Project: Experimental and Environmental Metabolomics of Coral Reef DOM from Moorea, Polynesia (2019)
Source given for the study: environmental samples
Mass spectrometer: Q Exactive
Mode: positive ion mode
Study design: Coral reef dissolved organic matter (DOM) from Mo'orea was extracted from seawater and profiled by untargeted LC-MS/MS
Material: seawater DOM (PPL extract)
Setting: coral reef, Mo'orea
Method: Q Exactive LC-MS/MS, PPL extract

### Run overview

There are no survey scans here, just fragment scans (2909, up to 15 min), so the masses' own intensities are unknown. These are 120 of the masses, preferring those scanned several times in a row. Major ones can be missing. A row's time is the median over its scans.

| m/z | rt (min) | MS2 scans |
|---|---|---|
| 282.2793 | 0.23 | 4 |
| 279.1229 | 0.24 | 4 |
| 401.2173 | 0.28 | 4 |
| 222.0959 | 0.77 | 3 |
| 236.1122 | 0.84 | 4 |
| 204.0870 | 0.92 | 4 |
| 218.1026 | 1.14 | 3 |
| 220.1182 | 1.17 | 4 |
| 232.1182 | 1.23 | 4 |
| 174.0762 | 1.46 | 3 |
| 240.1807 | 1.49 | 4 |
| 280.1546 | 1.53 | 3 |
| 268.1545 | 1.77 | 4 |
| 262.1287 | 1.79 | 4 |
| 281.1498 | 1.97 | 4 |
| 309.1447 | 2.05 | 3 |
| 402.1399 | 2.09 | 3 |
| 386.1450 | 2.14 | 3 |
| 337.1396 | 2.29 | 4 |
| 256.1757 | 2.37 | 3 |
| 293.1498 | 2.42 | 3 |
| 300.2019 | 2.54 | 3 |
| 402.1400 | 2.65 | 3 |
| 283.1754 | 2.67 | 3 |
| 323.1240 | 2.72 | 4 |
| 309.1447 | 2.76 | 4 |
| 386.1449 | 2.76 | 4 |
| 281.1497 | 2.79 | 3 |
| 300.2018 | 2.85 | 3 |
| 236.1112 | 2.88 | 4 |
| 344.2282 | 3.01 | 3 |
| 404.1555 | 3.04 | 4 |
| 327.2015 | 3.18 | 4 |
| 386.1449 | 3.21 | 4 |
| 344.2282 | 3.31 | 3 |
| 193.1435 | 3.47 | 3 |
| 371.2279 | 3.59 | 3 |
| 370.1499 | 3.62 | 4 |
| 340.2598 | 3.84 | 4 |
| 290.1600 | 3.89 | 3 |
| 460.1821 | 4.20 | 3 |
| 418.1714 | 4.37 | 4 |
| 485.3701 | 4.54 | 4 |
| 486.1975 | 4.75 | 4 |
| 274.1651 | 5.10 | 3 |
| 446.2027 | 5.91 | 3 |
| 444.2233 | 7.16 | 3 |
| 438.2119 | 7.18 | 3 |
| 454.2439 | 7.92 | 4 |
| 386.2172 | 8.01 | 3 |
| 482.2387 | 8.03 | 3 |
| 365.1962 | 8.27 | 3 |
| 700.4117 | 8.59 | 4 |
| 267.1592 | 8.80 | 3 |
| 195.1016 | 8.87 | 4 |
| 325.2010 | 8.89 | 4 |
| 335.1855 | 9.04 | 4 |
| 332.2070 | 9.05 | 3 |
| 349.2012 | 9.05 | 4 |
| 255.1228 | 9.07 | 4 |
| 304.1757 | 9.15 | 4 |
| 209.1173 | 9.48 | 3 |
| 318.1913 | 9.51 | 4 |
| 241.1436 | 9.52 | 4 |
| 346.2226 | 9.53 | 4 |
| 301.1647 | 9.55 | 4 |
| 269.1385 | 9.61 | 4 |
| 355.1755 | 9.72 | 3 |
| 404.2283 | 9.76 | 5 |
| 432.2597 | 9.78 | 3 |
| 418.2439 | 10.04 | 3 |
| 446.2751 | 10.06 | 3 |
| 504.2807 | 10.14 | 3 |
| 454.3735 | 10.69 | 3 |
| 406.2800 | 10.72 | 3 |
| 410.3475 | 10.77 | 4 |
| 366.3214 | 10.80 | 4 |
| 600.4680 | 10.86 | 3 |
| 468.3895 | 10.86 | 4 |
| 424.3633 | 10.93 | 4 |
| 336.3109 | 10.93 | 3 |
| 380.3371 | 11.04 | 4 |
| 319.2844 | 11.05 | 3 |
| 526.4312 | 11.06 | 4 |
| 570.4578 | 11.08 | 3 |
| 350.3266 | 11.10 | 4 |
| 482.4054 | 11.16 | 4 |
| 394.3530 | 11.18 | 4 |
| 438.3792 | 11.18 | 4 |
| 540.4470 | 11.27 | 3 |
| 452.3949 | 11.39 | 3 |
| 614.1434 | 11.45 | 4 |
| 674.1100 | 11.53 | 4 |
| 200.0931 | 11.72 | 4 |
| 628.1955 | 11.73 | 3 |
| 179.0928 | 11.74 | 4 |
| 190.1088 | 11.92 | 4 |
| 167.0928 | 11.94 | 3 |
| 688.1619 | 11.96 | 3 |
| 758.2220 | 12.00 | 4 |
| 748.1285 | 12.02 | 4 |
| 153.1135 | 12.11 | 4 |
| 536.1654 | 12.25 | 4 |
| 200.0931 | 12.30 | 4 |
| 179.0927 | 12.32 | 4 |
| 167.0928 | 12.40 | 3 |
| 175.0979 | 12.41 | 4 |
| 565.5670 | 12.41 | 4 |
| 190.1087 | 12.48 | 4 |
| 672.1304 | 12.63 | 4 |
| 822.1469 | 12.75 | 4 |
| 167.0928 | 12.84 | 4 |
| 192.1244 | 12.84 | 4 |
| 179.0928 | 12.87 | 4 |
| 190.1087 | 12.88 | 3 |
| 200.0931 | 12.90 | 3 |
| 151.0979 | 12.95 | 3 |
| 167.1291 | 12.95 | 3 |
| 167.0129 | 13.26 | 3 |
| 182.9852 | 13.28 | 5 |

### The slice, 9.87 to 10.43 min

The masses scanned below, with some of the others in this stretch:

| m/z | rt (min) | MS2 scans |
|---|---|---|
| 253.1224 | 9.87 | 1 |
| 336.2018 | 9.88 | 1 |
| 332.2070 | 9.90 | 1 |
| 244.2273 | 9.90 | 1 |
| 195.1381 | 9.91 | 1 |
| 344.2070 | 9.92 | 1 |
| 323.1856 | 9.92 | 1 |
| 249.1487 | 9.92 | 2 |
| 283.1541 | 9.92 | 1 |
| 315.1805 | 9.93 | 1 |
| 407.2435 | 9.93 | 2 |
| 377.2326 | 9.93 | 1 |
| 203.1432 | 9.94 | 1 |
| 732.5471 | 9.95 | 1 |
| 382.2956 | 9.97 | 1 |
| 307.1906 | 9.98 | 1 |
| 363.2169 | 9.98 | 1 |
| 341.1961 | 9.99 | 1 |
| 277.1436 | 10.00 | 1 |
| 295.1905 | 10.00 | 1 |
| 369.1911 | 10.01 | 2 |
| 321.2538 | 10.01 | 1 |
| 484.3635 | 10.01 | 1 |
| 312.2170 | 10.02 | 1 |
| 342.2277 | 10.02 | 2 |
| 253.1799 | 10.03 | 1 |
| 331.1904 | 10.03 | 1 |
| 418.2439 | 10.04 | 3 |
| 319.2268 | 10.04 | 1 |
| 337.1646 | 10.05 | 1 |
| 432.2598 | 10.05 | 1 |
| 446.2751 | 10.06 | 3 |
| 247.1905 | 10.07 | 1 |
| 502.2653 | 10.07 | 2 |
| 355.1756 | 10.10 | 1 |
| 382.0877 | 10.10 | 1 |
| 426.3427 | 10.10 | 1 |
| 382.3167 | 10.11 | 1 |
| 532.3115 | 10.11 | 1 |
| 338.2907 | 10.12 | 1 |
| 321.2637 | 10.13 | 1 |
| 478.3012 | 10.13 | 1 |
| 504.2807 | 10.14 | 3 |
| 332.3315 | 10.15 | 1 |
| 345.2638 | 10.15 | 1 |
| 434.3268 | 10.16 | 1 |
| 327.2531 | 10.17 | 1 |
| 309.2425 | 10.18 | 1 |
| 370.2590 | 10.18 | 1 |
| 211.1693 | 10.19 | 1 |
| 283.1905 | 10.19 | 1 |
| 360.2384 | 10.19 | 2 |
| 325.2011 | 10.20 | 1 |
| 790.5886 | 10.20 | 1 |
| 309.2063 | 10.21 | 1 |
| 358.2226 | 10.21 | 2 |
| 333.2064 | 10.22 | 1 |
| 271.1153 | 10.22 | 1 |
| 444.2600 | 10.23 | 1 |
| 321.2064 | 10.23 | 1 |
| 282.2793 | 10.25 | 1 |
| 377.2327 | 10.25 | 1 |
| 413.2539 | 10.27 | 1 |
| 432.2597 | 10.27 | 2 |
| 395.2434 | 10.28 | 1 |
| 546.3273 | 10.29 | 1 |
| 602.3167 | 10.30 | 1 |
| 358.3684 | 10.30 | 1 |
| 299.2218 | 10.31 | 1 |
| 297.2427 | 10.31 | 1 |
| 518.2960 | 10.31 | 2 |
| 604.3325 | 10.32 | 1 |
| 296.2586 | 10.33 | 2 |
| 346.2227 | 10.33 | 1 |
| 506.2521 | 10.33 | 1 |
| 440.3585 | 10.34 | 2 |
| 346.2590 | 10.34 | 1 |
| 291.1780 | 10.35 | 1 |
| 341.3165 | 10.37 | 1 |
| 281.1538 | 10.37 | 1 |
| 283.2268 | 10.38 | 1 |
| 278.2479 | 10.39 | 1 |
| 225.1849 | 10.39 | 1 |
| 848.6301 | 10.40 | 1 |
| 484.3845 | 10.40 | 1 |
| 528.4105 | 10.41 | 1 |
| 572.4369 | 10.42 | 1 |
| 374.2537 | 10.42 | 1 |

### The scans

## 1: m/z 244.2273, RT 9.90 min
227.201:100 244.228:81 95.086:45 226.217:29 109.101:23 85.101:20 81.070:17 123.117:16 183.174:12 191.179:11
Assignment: Tentatively N-lauroylethanolamine, CCCCCCCCCCCC(=O)NCCO or a related isomer (C14H29NO2, [M+H]+).
Peaks:
244.228 precursor
227.201 C14H27O2+ (NH3 lost)
226.217 C14H28NO+ (H2O lost)
191.179 C14H23+ (2 H2O + NH3 lost)
183.174 C12H23O+ (C2H7NO lost)
123.117 C9H15+
109.101 C8H13+
95.086 C7H11+
85.101 C6H13+
81.070 C6H9+

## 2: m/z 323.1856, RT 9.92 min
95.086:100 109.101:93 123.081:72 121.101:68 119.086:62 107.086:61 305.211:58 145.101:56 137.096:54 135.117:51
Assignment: Tentative composition C18H27O5+.
Peaks:
145.101 C11H13+
137.096 C9H13O+
135.117 C10H15+
123.081 C8H11O+
121.101 C9H13+
119.086 C9H11+
109.101 C8H13+
107.086 C8H11+
95.086 C7H11+

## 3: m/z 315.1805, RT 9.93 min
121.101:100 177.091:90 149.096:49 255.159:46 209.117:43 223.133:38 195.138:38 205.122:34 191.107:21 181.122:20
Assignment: Tentative composition C16H27O6+.
Peaks:
255.159 C14H23O4+ (C2H4O2 lost)
223.133 C13H19O3+ (C3H8O3 lost)
209.117 C12H17O3+
205.122 C13H17O2+
195.138 C12H19O2+
181.122 C11H17O2+
149.096 C10H13O+
121.101 C9H13+
Structure candidates for C16H26O6 [M+H]+, most likely first:
CCOC(=O)C=C1COC(OC)CC1CCC(C)OC(C)=O (0.19)
something else (0.81)

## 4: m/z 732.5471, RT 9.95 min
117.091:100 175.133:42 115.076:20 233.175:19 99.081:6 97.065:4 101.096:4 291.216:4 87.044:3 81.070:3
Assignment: Tentatively PPG (12), CC(O)COC(C)COC(C)COC(C)COC(C)COC(C)COC(C)COC(C)COC(C)COC(C)COC(C)COC(C)CO (C36H74O13, [M+NH4]+).
Peaks:
291.216 C15H31O5+
233.175 C12H25O4+
175.133 C9H19O3+
117.091 C6H13O2+
115.076 C6H11O2+
101.096 C6H13O+
99.081 C6H11O+
97.065 C6H9O+
Structure candidates for C36H74O13 [M+NH4]+, most likely first:
PPG (12), CC(O)COC(C)COC(C)COC(C)COC(C)COC(C)COC(C)COC(C)COC(C)COC(C)COC(C)COC(C)CO (0.68)
OCCCOCCCOCCCOCCCOCCCOCCCOCCCOCCCOCCCOCCCOCCCOCCCO (0.05)
something else (0.27)

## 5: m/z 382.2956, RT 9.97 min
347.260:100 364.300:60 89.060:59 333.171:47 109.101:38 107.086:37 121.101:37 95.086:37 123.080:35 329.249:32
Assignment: Composition C22H40NO4+; not identified further.
Peaks:
329.249 C22H33O2+ (2 H2O + NH3 lost)
123.080 C8H11O+
121.101 C9H13+
109.101 C8H13+
107.086 C8H11+
95.086 C7H11+

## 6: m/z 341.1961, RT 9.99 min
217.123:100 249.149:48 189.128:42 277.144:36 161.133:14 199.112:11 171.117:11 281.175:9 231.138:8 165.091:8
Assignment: Likely formula C18H28O6 ([M+H]+, ion C18H29O6+).
Peaks:
281.175 C16H25O4+ (C2H4O2 lost)
277.144 C16H21O4+
249.149 C15H21O3+ (C3H8O3 lost)
231.138 C15H19O2+
189.128 C13H17O+
171.117 C13H15+
165.091 C10H13O2+
161.133 C12H17+

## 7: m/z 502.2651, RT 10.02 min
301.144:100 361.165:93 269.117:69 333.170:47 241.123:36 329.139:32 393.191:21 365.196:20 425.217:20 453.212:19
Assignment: Likely formula C24H36O10 ([M+NH4]+, ion C24H40NO10+). Much of the strong signal is not assigned to this ion.

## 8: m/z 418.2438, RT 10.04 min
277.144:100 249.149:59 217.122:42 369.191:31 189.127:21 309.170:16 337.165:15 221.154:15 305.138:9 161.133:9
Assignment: Likely formula C20H32O8 ([M+NH4]+, ion C20H36NO8+). Much of the strong signal is not assigned to this ion.

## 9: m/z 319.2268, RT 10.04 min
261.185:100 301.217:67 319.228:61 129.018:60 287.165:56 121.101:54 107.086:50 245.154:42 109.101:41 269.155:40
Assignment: Likely formula C20H30O3 ([M+H]+, ion C20H31O3+).
Peaks:
319.228 precursor
301.217 C20H29O2+ (H2O lost)
261.185 C17H25O2+ (C3H6O lost)
245.154 C16H21O2+ (C4H10O lost)
121.101 C9H13+
109.101 C8H13+
107.086 C8H11+

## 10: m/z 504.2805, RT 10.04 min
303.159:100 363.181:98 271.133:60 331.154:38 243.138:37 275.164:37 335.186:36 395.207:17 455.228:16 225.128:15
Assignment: Tentative composition C24H42NO10+. Another ion of the same compound would help confirm this. Much of the strong signal is not assigned to this ion.

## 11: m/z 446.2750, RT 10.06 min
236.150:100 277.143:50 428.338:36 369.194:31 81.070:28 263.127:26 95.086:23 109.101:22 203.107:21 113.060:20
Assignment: Composition C22H40NO8+; not identified further. A better scan would help confirm this.
Peaks:
236.150 C10H22NO5+
203.107 C13H15O2+
113.060 C6H9O2+
109.101 C8H13+
95.086 C7H11+
81.070 C6H9+

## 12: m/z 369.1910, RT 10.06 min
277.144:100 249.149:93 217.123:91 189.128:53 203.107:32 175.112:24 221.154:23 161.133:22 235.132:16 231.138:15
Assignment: Level 3: related to the [M+H]+ ion of a known compound, CC1C(=O)OC2C1CCC1(C)C(=O)C(=O)C(O)C(C)C21, with +C4H8O2 (+88.0524 Da). (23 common, 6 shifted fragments) Formula C19H28O7, [M+H]+. Treat the relationship as a lead only.
Peaks:
277.144 C16H21O4+ (C3H8O3 lost)
249.149 C15H21O3+
231.138 C15H19O2+
221.154 C14H21O2+
217.123 C14H17O2+
189.128 C13H17O+
175.112 C12H15O+
161.133 C12H17+

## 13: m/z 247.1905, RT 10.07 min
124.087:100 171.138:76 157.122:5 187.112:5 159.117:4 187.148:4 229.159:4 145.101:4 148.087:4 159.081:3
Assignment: Likely formula C13H26O4 ([M+H]+, ion C13H27O4+).

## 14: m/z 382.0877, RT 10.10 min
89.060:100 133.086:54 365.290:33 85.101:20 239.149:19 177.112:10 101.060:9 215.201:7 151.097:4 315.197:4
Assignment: By mass alone: 133.086 C6H13O3+, 101.060 C5H9O2+, 89.060 C4H9O2+, 85.101 C6H13+. No confident formula. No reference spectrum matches.

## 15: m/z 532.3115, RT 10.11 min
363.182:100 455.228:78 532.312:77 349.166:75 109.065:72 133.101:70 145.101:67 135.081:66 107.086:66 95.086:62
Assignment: Likely formula C26H42O10 ([M+NH4]+, ion C26H46NO10+). A better scan would help confirm this.
Peaks:
532.312 precursor
455.228 C23H35O9+
145.101 C11H13+
135.081 C9H11O+
133.101 C10H13+
109.065 C7H9O+
107.086 C8H11+
95.086 C7H11+

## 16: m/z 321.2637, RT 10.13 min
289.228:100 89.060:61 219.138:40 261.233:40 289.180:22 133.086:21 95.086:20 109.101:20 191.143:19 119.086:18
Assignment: Likely formula C17H36O5 ([M+H]+, ion C17H37O5+).
Peaks:
119.086 C9H11+
109.101 C8H13+
95.086 C7H11+

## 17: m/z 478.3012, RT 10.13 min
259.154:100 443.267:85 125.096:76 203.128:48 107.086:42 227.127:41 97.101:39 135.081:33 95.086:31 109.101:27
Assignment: Tentative composition C23H44NO9+.
Peaks:
259.154 C13H23O5+
203.128 C10H19O4+
135.081 C9H11O+
125.096 C8H13O+
109.101 C8H13+
107.086 C8H11+
97.101 C7H13+
95.086 C7H11+

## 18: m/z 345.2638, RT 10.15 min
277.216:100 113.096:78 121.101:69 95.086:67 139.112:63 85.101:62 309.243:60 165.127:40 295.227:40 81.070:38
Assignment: A weak lead: FA 18:1;O3 methyl ester, C19H36O5, [M+H]+.
Peaks:
309.243 C19H33O3+ (2 H2O lost)
295.227 C18H31O3+
277.216 C18H29O2+
165.127 C11H17O+
139.112 C9H15O+
121.101 C9H13+
113.096 C7H13O+
95.086 C7H11+
85.101 C6H13+
81.070 C6H9+

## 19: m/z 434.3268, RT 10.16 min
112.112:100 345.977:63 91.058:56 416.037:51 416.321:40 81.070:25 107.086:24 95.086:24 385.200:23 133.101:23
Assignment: By mass alone: 133.101 C10H13+, 112.112 C7H14N+, 107.086 C8H11+, 95.086 C7H11+, 81.070 C6H9+. No confident formula. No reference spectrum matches.

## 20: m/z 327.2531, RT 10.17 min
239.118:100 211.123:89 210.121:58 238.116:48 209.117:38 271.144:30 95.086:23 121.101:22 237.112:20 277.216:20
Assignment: Likely formula C19H34O4 ([M+H]+, ion C19H35O4+). Much of the strong signal is not assigned to this ion.

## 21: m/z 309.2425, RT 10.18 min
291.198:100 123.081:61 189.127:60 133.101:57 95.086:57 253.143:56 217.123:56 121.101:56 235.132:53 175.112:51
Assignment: Elutes with scan 18, and together they fit one molecule, C19H36O5, as [M+H]+ there and [M+H-2H2O]+ here. That would make the ion C19H33O3+.
Peaks:
133.101 C10H13+
123.081 C8H11O+
121.101 C9H13+
95.086 C7H11+

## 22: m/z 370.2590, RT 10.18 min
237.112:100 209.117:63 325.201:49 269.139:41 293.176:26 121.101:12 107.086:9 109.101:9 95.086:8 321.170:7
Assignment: Tentative composition C20H36NO5+.
Peaks:
325.201 C18H29O5+ (C2H7N lost)
293.176 C17H25O4+
269.139 C14H21O5+
209.117 C12H17O3+
121.101 C9H13+
109.101 C8H13+
107.086 C8H11+
95.086 C7H11+

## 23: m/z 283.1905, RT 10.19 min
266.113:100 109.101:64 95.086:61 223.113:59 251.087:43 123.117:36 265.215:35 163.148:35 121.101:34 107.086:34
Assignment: Likely formula C16H26O4 ([M+H]+, ion C16H27O4+).
Peaks:
163.148 C12H19+
123.117 C9H15+
121.101 C9H13+
109.101 C8H13+
107.086 C8H11+
95.086 C7H11+

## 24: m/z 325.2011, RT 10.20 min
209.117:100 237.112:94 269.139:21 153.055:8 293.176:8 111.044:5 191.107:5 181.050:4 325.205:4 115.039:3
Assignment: Tentative composition C18H29O5+.
Peaks:
325.205 precursor
293.176 C17H25O4+ (CH4O lost)
269.139 C14H21O5+ (C4H8 lost)
237.112 C13H17O4+ (C5H12O lost)
209.117 C12H17O3+
191.107 C12H15O2+
181.050 C9H9O4+
153.055 C8H9O3+
111.044 C6H7O2+

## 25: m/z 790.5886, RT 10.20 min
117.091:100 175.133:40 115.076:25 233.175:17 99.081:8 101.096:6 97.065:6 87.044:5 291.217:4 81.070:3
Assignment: [M+NH4]+ of C39H80O14, probably CC(O)COC(C)COC(C)COC(C)COC(C)COC(C)COC(C)COC(C)COC(C)COC(C)COC(C)COC(C)COC(C)CO.
Peaks:
233.175 C12H25O4+
175.133 C9H19O3+
117.091 C6H13O2+
115.076 C6H11O2+
101.096 C6H13O+
99.081 C6H11O+
97.065 C6H9O+
87.044 C4H7O2+
Structure candidates for C39H80O14 [M+NH4]+, most likely first:
CC(O)COC(C)COC(C)COC(C)COC(C)COC(C)COC(C)COC(C)COC(C)COC(C)COC(C)COC(C)COC(C)CO (0.75)
something else (0.25)

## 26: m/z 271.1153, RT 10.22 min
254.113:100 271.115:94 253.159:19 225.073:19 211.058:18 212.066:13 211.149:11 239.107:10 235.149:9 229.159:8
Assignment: Neutral losses: C2H6O to 225.073. Candidate ion formulas, none certain: C17H19OS+ 0.46. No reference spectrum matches.

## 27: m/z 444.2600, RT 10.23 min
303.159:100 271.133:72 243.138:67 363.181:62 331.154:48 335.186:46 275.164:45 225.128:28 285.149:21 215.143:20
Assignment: Likely formula C22H34O8 ([M+NH4]+, ion C22H38NO8+).
Peaks:
363.181 C20H27O6+
335.186 C19H27O5+
331.154 C19H23O5+
243.138 C16H19O2+
225.128 C16H17O+
215.143 C15H19O+

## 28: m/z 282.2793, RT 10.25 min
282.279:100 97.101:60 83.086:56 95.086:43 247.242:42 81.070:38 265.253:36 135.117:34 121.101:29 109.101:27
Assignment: A weak lead: FA 18:1 amide, C18H35NO, [M+H]+.
Peaks:
282.279 precursor
265.253 C18H33O+ (NH3 lost)
247.242 C18H31+ (H2O + NH3 lost)
135.117 C10H15+
121.101 C9H13+
109.101 C8H13+
97.101 C7H13+
95.086 C7H11+
83.086 C6H11+
81.070 C6H9+

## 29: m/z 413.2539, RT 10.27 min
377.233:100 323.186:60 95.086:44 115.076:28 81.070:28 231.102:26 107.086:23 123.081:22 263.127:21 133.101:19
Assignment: Likely formula C22H36O7 ([M+H]+, ion C22H37O7+).
Peaks:
377.233 C22H33O5+ (2 H2O lost)
323.186 C18H27O5+ (C4H10O2 lost)
133.101 C10H13+
123.081 C8H11O+
115.076 C6H11O2+
107.086 C8H11+
95.086 C7H11+
81.070 C6H9+

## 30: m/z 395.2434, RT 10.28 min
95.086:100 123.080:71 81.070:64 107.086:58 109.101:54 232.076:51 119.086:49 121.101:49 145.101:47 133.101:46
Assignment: Composition C22H35O6+; not identified further.
Peaks:
145.101 C11H13+
133.101 C10H13+
123.080 C8H11O+
121.101 C9H13+
119.086 C9H11+
109.101 C8H13+
107.086 C8H11+
95.086 C7H11+
81.070 C6H9+

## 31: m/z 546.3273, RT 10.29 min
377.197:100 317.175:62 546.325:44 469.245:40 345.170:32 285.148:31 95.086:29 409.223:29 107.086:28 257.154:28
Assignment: By mass alone: 107.086 C8H11+, 95.086 C7H11+. No confident formula. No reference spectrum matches.

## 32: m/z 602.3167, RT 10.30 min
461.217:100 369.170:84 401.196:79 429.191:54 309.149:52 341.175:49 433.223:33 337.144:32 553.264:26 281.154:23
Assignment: No confident formula. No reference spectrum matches.

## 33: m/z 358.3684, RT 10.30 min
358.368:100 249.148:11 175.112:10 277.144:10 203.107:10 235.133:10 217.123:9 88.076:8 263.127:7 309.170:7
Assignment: Composition C22H48NO2+; not identified further. A better scan would help confirm this.

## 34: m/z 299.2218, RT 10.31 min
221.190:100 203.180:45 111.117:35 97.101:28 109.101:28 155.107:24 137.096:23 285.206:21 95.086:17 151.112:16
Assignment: A weak lead: FA 16:2;O2 methyl ester, C17H30O4, [M+H]+.
Peaks:
285.206 C16H29O4+ (CH2 lost)
221.190 C15H25O+ (C2H6O3 lost)
203.180 C15H23+
155.107 C9H15O2+
151.112 C10H15O+
137.096 C9H13O+
111.117 C8H15+
109.101 C8H13+
97.101 C7H13+
95.086 C7H11+

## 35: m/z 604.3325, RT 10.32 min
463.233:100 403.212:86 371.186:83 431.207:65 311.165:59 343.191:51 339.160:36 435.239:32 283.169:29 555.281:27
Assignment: No confident formula. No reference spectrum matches.

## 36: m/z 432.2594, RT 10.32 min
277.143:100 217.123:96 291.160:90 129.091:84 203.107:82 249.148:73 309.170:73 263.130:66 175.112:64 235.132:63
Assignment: Likely formula C21H34O8 ([M+NH4]+, ion C21H38NO8+). A better scan would help confirm this.
Peaks:
235.132 C14H19O3+
217.123 C14H17O2+
203.107 C13H15O2+
175.112 C12H15O+
129.091 C7H13O2+

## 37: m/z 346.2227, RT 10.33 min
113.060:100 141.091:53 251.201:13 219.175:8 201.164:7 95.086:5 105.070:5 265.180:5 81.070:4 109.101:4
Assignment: Tentative composition C17H32NO6+.
Peaks:
265.180 C16H25O3+
251.201 C16H27O2+ (CH5NO4 lost)
219.175 C15H23O+
201.164 C15H21+
141.091 C8H13O2+
113.060 C6H9O2+
105.070 C8H9+
95.086 C7H11+

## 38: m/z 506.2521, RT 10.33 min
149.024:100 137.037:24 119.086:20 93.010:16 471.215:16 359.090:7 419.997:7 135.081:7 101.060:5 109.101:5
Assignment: Neutral losses: H2O + NH3 to 471.215. By mass alone: 135.081 C9H11O+, 119.086 C9H11+, 109.101 C8H13+, 101.060 C5H9O2+. Candidate ion formulas, none certain: C23H41NO9P+ 0.26. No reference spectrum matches.

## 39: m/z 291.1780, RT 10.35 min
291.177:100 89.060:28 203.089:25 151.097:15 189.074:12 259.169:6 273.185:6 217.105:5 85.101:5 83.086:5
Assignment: Tentative composition C18H27OS+. A better scan would help confirm this.
Peaks:
291.177 precursor
217.105 C14H17S+ (C4H10O lost)
203.089 C13H15S+ (C5H12O lost)
189.074 C12H13S+
85.101 C6H13+
83.086 C6H11+

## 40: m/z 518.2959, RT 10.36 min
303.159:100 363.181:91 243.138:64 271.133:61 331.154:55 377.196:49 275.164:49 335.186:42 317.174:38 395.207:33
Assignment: Tentative composition C25H44NO10+. Much of the strong signal is not assigned to this ion.

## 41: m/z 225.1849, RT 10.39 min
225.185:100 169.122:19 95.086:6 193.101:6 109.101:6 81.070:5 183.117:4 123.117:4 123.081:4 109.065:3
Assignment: Composition C14H25O2+; not identified further.
Peaks:
225.185 precursor
169.122 C10H17O2+ (C4H8 lost)
123.117 C9H15+
123.081 C8H11O+
109.101 C8H13+
109.065 C7H9O+
95.086 C7H11+
81.070 C6H9+

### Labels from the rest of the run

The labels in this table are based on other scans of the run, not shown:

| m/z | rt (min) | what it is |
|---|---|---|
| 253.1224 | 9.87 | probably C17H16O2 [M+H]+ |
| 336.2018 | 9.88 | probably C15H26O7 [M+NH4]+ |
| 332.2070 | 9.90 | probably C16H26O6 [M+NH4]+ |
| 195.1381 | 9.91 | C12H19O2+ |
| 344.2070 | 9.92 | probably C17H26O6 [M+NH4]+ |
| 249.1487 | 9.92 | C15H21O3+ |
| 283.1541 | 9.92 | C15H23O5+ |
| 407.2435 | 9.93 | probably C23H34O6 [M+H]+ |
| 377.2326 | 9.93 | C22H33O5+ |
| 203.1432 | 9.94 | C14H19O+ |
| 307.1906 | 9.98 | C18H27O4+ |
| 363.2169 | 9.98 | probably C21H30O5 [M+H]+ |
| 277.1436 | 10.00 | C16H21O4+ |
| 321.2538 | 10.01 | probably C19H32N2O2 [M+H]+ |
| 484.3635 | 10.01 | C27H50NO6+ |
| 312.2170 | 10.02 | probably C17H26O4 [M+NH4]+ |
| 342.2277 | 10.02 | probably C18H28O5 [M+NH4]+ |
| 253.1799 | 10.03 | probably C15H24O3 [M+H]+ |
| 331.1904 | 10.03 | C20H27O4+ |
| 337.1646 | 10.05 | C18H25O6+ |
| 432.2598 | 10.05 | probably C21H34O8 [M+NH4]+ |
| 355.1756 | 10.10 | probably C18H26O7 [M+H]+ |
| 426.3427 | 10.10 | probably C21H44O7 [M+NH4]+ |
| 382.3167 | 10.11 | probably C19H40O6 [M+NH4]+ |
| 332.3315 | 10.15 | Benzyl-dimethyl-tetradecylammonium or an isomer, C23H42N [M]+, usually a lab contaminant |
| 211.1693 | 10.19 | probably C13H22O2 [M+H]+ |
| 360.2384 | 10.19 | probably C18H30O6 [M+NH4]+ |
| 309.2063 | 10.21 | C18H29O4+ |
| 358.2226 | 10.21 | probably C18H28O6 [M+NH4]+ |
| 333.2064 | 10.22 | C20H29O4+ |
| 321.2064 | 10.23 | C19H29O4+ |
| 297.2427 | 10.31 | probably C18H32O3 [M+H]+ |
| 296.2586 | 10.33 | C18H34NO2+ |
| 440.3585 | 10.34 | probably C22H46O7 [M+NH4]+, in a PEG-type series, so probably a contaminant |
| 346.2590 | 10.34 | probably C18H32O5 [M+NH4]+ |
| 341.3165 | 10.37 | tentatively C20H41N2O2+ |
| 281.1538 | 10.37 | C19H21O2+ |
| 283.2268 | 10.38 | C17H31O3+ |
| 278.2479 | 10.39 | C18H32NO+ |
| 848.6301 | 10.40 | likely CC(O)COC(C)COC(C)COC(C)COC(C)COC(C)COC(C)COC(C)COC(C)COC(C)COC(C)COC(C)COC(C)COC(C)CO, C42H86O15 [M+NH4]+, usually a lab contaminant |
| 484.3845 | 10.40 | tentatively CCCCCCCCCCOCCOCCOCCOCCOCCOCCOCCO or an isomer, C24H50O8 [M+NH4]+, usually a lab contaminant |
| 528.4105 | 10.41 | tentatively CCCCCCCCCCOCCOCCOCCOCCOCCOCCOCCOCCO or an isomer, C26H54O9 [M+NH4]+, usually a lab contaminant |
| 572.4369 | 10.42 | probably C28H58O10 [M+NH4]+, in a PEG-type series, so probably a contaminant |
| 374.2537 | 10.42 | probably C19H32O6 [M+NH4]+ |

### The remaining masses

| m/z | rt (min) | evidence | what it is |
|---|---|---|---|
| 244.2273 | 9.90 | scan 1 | tentatively N-lauroylethanolamine or an isomer, C14H29NO2 [M+H]+ |
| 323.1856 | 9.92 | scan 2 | tentatively C18H27O5+ |
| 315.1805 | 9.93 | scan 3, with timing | probably [M+H]+ of the molecule that gives 332.2070 (C16H26O6) |
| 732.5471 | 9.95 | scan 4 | tentatively PPG (12), C36H74O13 [M+NH4]+, usually a lab contaminant |
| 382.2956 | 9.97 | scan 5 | C22H40NO4+ |
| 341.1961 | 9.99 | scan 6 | probably C18H28O6 [M+H]+ |
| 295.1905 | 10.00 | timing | probably [M+H]+ of the molecule that gives 312.2170 (C17H26O4) |
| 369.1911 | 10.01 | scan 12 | probably C19H28O7 [M+H]+ |
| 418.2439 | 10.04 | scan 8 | probably C20H32O8 [M+NH4]+ (the spectrum may be mixed) |
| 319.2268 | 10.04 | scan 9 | probably C20H30O3 [M+H]+ |
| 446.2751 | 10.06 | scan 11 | probably C22H40NO8+ |
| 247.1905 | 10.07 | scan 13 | probably C13H26O4 [M+H]+ |
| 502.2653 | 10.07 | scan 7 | probably C24H36O10 [M+NH4]+ (the spectrum may be mixed) |
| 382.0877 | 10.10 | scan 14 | unknown |
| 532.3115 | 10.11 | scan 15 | probably C26H42O10 [M+NH4]+ |
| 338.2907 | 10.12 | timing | probably [M+NH4]+ of the molecule that gives 321.2637 (C17H36O5) |
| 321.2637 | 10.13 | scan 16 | probably C17H36O5 [M+H]+ |
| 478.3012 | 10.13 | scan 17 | tentatively C23H44NO9+ |
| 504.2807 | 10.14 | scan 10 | tentatively C24H42NO10+ (the spectrum may be mixed) |
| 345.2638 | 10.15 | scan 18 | tentatively FA 18:1;O3 methyl ester, C19H36O5 [M+H]+ |
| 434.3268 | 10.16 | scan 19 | unknown |
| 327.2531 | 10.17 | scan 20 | probably C19H34O4 [M+H]+ (the spectrum may be mixed) |
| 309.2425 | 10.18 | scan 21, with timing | probably [M+H-2H2O]+ of the molecule that gives 345.2638 (tentatively FA 18:1;O3 methyl ester) |
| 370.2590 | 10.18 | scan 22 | tentatively C20H36NO5+ |
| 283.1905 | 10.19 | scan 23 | probably C16H26O4 [M+H]+ |
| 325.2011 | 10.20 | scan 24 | tentatively C18H29O5+ |
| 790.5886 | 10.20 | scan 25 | likely CC(O)COC(C)COC(C)COC(C)COC(C)COC(C)COC(C)COC(C)COC(C)COC(C)COC(C)COC(C)COC(C)CO, C39H80O14 [M+NH4]+, usually a lab contaminant |
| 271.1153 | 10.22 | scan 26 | unknown |
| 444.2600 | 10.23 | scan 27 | probably C22H34O8 [M+NH4]+ |
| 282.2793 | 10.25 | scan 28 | tentatively FA 18:1 amide, C18H35NO [M+H]+, usually a lab contaminant |
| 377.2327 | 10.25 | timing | probably [M+H-2H2O]+ of the molecule that gives 413.2539 (C22H36O7) |
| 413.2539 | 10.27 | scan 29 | probably C22H36O7 [M+H]+ |
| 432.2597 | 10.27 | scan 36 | probably C21H34O8 [M+NH4]+ |
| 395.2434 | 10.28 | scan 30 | C22H35O6+ |
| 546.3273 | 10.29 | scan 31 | unknown |
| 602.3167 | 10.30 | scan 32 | unknown |
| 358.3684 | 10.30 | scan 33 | probably C22H48NO2+ |
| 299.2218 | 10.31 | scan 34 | tentatively FA 16:2;O2 methyl ester, C17H30O4 [M+H]+ |
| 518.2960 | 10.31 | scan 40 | tentatively C25H44NO10+ (the spectrum may be mixed) |
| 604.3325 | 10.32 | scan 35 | unknown |
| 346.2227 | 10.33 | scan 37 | tentatively C17H32NO6+ |
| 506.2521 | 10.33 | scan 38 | unknown |
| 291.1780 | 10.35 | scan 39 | tentatively C18H27OS+ |
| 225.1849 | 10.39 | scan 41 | C14H25O2+ |

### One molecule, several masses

- At 9.90 min, 2 masses probably come from one molecule, C16H26O6: 332.2070 [M+NH4]+ and 315.1805 [M+H]+.
- At 10.02 min, 2 masses probably come from one molecule, C17H26O4: 312.2170 [M+NH4]+ and 295.1905 [M+H]+.
- At 10.13 min, 2 masses probably come from one molecule, C17H36O5: 321.2637 [M+H]+ and 338.2907 [M+NH4]+.
- At 10.15 min, 2 masses probably come from one molecule, tentatively FA 18:1;O3 methyl ester (C19H36O5): 345.2638 [M+H]+ and 309.2425 [M+H-2H2O]+.
- At 10.27 min, 2 masses probably come from one molecule, C22H36O7: 413.2539 [M+H]+ and 377.2327 [M+H-2H2O]+.